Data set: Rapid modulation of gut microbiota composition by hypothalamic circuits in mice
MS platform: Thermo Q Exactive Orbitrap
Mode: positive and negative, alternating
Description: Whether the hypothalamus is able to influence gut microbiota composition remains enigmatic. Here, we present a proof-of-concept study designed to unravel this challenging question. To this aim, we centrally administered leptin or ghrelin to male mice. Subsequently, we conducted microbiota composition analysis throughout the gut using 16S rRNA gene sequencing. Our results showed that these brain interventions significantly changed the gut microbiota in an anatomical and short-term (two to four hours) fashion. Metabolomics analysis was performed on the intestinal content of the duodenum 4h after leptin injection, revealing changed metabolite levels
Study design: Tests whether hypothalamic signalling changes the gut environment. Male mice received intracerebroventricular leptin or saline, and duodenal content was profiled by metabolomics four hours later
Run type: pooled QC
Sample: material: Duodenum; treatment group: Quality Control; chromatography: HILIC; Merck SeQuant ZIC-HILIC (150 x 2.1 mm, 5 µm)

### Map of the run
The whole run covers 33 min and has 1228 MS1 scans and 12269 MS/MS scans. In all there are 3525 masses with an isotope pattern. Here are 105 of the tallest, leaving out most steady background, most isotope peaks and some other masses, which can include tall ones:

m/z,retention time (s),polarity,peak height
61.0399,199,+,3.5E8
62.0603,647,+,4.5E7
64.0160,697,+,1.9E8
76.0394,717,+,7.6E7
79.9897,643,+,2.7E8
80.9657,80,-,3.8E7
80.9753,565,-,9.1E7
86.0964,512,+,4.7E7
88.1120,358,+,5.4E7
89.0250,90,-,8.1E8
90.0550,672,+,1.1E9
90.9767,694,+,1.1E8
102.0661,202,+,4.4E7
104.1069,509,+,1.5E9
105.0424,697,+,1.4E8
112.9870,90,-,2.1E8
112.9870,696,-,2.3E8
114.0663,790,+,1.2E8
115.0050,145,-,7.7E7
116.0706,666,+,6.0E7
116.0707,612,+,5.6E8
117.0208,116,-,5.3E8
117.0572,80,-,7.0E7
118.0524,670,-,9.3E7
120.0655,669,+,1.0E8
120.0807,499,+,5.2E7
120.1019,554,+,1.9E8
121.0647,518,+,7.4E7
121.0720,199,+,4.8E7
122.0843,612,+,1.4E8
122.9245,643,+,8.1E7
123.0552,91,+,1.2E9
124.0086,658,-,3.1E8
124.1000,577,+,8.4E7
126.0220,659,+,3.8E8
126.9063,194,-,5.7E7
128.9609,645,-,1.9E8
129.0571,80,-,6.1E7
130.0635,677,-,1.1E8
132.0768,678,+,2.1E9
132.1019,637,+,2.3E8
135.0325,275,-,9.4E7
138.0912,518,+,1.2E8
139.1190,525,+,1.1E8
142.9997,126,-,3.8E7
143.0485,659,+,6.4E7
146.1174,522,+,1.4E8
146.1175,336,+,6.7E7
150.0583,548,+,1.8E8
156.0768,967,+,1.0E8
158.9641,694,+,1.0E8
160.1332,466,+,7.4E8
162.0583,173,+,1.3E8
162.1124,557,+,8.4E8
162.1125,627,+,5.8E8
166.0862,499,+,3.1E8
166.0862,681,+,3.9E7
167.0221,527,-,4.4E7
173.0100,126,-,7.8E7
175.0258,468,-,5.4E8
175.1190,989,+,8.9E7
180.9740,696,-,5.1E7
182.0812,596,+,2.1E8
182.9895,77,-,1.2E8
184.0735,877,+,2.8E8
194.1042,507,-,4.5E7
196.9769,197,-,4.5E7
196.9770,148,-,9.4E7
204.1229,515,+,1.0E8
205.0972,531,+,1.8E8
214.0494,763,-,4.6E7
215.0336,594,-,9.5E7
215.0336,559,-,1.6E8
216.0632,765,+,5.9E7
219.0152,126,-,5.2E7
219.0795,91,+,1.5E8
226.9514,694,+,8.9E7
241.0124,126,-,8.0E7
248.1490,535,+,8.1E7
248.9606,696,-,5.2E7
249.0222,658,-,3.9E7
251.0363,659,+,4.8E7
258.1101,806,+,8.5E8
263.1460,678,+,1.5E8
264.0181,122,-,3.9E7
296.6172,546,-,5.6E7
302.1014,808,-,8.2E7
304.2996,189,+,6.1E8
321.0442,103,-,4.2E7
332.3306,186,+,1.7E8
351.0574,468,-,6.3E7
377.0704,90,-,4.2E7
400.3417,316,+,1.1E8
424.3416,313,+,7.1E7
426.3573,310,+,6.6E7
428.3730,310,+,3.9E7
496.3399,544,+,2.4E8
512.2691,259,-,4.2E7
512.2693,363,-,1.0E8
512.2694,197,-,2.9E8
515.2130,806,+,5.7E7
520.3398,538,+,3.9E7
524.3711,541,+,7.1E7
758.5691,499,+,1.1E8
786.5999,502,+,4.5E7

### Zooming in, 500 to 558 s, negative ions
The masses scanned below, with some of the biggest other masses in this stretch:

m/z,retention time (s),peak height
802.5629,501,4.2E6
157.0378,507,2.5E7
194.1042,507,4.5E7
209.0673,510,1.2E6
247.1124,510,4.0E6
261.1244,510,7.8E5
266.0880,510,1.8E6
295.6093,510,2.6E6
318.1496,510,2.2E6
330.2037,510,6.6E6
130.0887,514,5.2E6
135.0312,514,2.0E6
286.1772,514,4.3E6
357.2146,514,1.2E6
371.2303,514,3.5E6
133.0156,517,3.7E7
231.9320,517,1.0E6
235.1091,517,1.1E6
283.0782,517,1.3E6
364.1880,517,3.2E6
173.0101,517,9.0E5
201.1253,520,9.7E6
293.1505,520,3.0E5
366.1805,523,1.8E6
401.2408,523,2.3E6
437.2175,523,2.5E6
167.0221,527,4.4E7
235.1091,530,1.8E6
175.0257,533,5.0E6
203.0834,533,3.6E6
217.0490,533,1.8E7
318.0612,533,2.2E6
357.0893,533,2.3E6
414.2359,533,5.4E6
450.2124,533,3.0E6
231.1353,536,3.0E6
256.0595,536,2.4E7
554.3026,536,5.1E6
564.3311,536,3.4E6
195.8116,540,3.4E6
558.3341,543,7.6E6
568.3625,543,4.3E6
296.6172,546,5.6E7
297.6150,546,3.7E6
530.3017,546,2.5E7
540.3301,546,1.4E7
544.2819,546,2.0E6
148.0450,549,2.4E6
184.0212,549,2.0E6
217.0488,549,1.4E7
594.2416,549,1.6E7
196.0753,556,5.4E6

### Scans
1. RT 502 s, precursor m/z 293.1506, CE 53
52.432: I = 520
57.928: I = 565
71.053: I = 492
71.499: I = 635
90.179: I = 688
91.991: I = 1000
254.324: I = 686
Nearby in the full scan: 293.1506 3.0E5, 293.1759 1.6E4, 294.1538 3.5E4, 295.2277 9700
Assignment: Best ion formula, uncertain: C15H21N2O4-. Much of the strong signal is not assigned to this ion.

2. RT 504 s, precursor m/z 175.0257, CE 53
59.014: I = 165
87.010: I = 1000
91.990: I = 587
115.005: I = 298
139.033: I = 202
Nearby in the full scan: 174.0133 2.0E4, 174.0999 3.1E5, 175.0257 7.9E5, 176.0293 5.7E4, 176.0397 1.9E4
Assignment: Possibly a dimer of the ion at 87.010. Losses from the precursor: C2H4O2 to 115.005. Small ions: 59.014 C2H3O2-. Formula: undetermined. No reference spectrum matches.

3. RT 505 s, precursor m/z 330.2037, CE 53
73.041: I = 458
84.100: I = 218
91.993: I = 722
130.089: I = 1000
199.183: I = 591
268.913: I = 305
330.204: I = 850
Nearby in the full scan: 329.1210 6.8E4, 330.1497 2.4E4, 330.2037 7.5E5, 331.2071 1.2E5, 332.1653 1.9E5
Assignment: Composition C15H28N3O5-; not identified further. A better scan would help confirm this. Much of the strong signal is not assigned to this ion.

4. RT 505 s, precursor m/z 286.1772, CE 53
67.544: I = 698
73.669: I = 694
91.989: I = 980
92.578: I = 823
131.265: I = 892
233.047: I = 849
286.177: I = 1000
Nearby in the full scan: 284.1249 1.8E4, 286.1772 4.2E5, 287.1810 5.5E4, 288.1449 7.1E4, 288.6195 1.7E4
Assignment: Composition C13H24N3O4-; not identified further. A better scan would help confirm this. Much of the strong signal is not assigned to this ion.

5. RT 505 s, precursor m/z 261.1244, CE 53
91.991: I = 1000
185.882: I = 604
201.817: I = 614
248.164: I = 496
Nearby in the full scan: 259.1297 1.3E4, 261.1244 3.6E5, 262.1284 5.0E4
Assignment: Best ion formula, uncertain: C14H17N2O3-. Much of the strong signal is not assigned to this ion.

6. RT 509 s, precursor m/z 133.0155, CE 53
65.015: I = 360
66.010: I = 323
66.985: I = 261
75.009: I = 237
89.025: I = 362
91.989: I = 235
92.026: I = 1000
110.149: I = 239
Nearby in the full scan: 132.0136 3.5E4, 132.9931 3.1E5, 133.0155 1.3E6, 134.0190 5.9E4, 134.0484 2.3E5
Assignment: Best ion formula, uncertain: C5HN4O-. Much of the strong signal is not assigned to this ion.

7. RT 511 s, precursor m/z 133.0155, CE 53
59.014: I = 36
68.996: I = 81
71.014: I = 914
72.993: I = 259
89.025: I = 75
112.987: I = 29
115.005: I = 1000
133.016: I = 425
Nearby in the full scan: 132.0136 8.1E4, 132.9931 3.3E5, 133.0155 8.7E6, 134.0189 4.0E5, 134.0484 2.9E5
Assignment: Losses from the precursor: H2O to 115.005, C2H4O2 to 72.993. Small ions: 72.993 C2HO3-, 71.014 C3H3O2-. Formula: undetermined. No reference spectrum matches.

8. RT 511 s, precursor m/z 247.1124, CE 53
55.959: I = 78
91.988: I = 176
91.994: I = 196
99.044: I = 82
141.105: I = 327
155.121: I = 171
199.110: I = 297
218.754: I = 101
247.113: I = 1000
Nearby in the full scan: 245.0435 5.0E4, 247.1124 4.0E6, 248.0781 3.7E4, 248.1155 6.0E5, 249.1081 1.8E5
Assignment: Losses from the precursor: CH4S to 199.110. Composition C10H19N2O3S-; not identified further. A better scan would help confirm this.

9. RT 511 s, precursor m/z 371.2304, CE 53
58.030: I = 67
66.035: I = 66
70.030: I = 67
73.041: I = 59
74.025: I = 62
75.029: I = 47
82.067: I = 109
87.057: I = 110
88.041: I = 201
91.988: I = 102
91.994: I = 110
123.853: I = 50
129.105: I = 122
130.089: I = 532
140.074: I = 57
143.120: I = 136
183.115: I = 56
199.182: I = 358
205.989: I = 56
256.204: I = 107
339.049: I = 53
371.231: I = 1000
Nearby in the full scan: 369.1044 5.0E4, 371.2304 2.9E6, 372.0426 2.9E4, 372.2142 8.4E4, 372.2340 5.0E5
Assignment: Likely formula C17H32N4O5 ([M-H]-, ion C17H31N4O5-).

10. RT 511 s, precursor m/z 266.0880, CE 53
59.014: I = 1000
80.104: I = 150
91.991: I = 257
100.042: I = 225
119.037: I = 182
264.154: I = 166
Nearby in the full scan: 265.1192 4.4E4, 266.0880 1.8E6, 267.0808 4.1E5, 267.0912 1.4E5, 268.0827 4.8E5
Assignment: Best ion formula, uncertain: C9H16NO8-. A better scan would help confirm this.

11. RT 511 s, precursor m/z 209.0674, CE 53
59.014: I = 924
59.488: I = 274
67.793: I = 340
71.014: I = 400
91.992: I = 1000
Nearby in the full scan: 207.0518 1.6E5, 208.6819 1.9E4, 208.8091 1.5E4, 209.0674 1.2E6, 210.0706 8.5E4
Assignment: Likely formula C7H14O7 ([M-H]-, ion C7H13O7-).

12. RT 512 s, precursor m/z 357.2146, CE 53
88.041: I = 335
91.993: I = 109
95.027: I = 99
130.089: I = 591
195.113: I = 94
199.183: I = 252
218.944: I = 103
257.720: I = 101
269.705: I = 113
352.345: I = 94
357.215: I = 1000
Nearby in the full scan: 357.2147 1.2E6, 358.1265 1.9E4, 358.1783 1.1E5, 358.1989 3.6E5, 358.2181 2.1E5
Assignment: Likely formula C16H30N4O5 ([M-H]-, ion C16H29N4O5-).

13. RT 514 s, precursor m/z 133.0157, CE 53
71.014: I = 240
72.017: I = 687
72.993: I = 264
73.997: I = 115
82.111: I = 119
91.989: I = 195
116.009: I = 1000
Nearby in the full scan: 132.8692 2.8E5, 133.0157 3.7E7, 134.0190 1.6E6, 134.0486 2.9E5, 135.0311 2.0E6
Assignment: Best ion formula, uncertain: C5HN4O-. A better scan would help confirm this. Much of the strong signal is not assigned to this ion.

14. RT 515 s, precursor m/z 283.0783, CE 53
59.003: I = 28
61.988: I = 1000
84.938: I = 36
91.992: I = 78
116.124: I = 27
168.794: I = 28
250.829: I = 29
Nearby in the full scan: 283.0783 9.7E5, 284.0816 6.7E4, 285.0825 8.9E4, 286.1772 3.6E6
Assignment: Best ion formula, uncertain: C8H15N2O9-. A better scan would help confirm this.

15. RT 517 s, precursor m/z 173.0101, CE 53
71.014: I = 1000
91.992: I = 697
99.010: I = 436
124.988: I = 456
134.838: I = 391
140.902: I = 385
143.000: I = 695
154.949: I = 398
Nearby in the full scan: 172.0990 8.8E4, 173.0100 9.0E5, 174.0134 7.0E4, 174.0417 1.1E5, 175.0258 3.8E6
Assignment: Losses from the precursor: CH2O to 143.000, C2H2O3 to 99.010. Likely formula C6H6O6 ([M-H]-, ion C6H5O6-).

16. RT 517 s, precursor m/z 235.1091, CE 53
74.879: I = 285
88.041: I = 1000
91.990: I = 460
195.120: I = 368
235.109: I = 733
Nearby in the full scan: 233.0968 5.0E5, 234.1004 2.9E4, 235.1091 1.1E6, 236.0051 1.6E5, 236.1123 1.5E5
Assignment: Best ion formula, uncertain: C12H15N2O3-. A better scan would help confirm this.
Structure candidates for C12H16N2O3 [M-H]-, most likely first:
- 2-[(3,5-dimethylphenyl)carbamoylamino]propanoic acid, Cc1cc(C)cc(NC(=O)NC(C)C(=O)O)c1 (0.07)
- 2-[(3,4-dimethylphenyl)carbamoylamino]propanoic acid, Cc1ccc(NC(=O)NC(C)C(=O)O)cc1C (0.04)
- 2-[(2,4-dimethylphenyl)carbamoylamino]propanoic acid, Cc1ccc(NC(=O)NC(C)C(=O)O)c(C)c1 (0.04)
- 2-[(2,6-dimethylphenyl)carbamoylamino]propanoic acid, Cc1cccc(C)c1NC(=O)NC(C)C(=O)O (0.04)
- none of these (0.81)

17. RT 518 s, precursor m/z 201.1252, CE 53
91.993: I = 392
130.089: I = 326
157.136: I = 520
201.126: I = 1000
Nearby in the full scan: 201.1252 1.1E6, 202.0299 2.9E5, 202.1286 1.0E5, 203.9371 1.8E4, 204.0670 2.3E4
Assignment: Losses from the precursor: CO2 to 157.136. Best ion formula, uncertain: C9H17N2O3-. A better scan would help confirm this.

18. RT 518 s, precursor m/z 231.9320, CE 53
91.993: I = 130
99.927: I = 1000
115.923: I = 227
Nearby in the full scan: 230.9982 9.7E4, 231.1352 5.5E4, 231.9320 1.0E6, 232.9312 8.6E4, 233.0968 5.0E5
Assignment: Reads as inorganic or metal-containing ion. A better scan would help confirm this.

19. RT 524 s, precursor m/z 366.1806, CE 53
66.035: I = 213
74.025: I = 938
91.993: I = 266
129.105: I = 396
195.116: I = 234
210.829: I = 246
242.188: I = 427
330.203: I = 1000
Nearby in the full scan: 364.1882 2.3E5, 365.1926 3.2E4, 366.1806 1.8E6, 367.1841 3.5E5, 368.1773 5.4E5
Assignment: Likely formula C15H29N3O5 ([M+Cl]-, ion C15H29ClN3O5-).
Structure candidates for C15H29N3O5 [M+Cl]-, most likely first:
- Val-Leu-Thr, CC(C)CC(NC(=O)C(N)C(C)C)C(=O)NC(C(=O)O)C(C)O (0.11)
- Val-Ile-Thr, CCC(C)C(NC(=O)C(N)C(C)C)C(=O)NC(C(=O)O)C(C)O (0.09)
- none of these (0.80)

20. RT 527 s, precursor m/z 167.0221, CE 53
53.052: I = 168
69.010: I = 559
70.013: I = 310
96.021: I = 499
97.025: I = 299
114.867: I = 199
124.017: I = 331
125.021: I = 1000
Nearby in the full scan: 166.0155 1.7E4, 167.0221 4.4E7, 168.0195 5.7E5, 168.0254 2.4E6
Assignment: Losses from the precursor: HNCO to 124.017. Best ion formula, uncertain: C5H3N4O3-. Much of the strong signal is not assigned to this ion.

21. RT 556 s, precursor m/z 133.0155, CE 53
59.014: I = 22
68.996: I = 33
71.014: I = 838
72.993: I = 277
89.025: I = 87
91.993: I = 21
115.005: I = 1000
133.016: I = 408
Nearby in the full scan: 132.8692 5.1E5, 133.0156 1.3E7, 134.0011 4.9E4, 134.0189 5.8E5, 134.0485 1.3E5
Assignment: Losses from the precursor: H2O to 115.005, C2H4O2 to 72.993. Small ions: 72.993 C2HO3-, 71.014 C3H3O2-. Formula: undetermined. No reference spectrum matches.

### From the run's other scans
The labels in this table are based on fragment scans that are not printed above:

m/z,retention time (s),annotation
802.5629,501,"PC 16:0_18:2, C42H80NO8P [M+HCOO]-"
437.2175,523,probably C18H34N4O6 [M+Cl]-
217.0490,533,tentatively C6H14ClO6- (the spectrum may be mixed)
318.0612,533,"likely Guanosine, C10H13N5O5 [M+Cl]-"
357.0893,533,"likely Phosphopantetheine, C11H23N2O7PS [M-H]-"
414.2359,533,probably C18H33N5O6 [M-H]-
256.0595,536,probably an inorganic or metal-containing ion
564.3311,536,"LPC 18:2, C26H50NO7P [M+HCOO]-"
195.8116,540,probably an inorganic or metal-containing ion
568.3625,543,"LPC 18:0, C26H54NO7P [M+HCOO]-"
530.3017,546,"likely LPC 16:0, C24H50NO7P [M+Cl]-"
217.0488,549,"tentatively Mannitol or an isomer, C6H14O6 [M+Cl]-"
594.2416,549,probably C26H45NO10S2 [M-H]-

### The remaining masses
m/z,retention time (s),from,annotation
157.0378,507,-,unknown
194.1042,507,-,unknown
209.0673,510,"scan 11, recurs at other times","probably C7H14O7 [M-H]- (perhaps background, or a peak's tail)"
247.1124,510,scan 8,probably C10H19N2O3S-
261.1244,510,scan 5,tentatively C14H17N2O3- (the spectrum may be mixed)
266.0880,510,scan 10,tentatively C9H16NO8-
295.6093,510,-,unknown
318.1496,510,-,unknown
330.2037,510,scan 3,probably C15H28N3O5- (the spectrum may be mixed)
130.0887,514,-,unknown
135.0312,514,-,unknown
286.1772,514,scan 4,probably C13H24N3O4- (the spectrum may be mixed)
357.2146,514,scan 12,probably C16H30N4O5 [M-H]-
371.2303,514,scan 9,probably C17H32N4O5 [M-H]-
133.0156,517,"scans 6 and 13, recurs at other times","tentatively C5HN4O- (the spectrum may be mixed) (perhaps background, or a peak's tail)"
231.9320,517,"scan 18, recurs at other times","probably an inorganic or metal-containing ion (perhaps background, or a peak's tail)"
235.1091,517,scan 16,tentatively C12H15N2O3-
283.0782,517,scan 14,tentatively C8H15N2O9-
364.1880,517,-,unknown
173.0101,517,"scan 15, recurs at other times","probably C6H6O6 [M-H]- (perhaps background, or a peak's tail)"
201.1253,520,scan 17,tentatively C9H17N2O3-
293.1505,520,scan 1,tentatively C15H21N2O4- (the spectrum may be mixed)
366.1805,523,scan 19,probably C15H29N3O5 [M+Cl]-
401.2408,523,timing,probably [M-H]- of the molecule that gives 437.2175 (C18H34N4O6)
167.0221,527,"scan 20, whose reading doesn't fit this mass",unknown
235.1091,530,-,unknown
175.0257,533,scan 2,unknown
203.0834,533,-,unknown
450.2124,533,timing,probably [M+Cl]- of the molecule that gives 414.2359 (C18H33N5O6)
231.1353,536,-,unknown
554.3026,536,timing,probably [M+Cl]- of the molecule that gives 564.3311 (LPC 18:2)
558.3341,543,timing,probably [M+Cl]- of the molecule that gives 568.3625 (LPC 18:0)
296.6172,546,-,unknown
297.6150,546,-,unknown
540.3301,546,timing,probably [M+HCOO]- of the molecule that gives 530.3017 (likely LPC 16:0)
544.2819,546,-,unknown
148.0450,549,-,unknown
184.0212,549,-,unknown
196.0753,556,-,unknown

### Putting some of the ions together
- At 523 s, 2 masses probably come from one molecule, C18H34N4O6: 437.2175 [M+Cl]- and 401.2408 [M-H]-.
- At 533 s, 2 masses probably come from one molecule, C18H33N5O6: 414.2359 [M-H]- and 450.2124 [M+Cl]-.
- At 536 s, 2 masses probably come from one molecule, LPC 18:2 (C26H50NO7P): 564.3311 [M+HCOO]- and 554.3026 [M+Cl]-.
- At 543 s, 2 masses probably come from one molecule, LPC 18:0 (C26H54NO7P): 568.3625 [M+HCOO]- and 558.3341 [M+Cl]-.
- At 546 s, 2 masses probably come from one molecule, likely LPC 16:0 (C24H50NO7P): 530.3017 [M+Cl]- and 540.3301 [M+HCOO]-.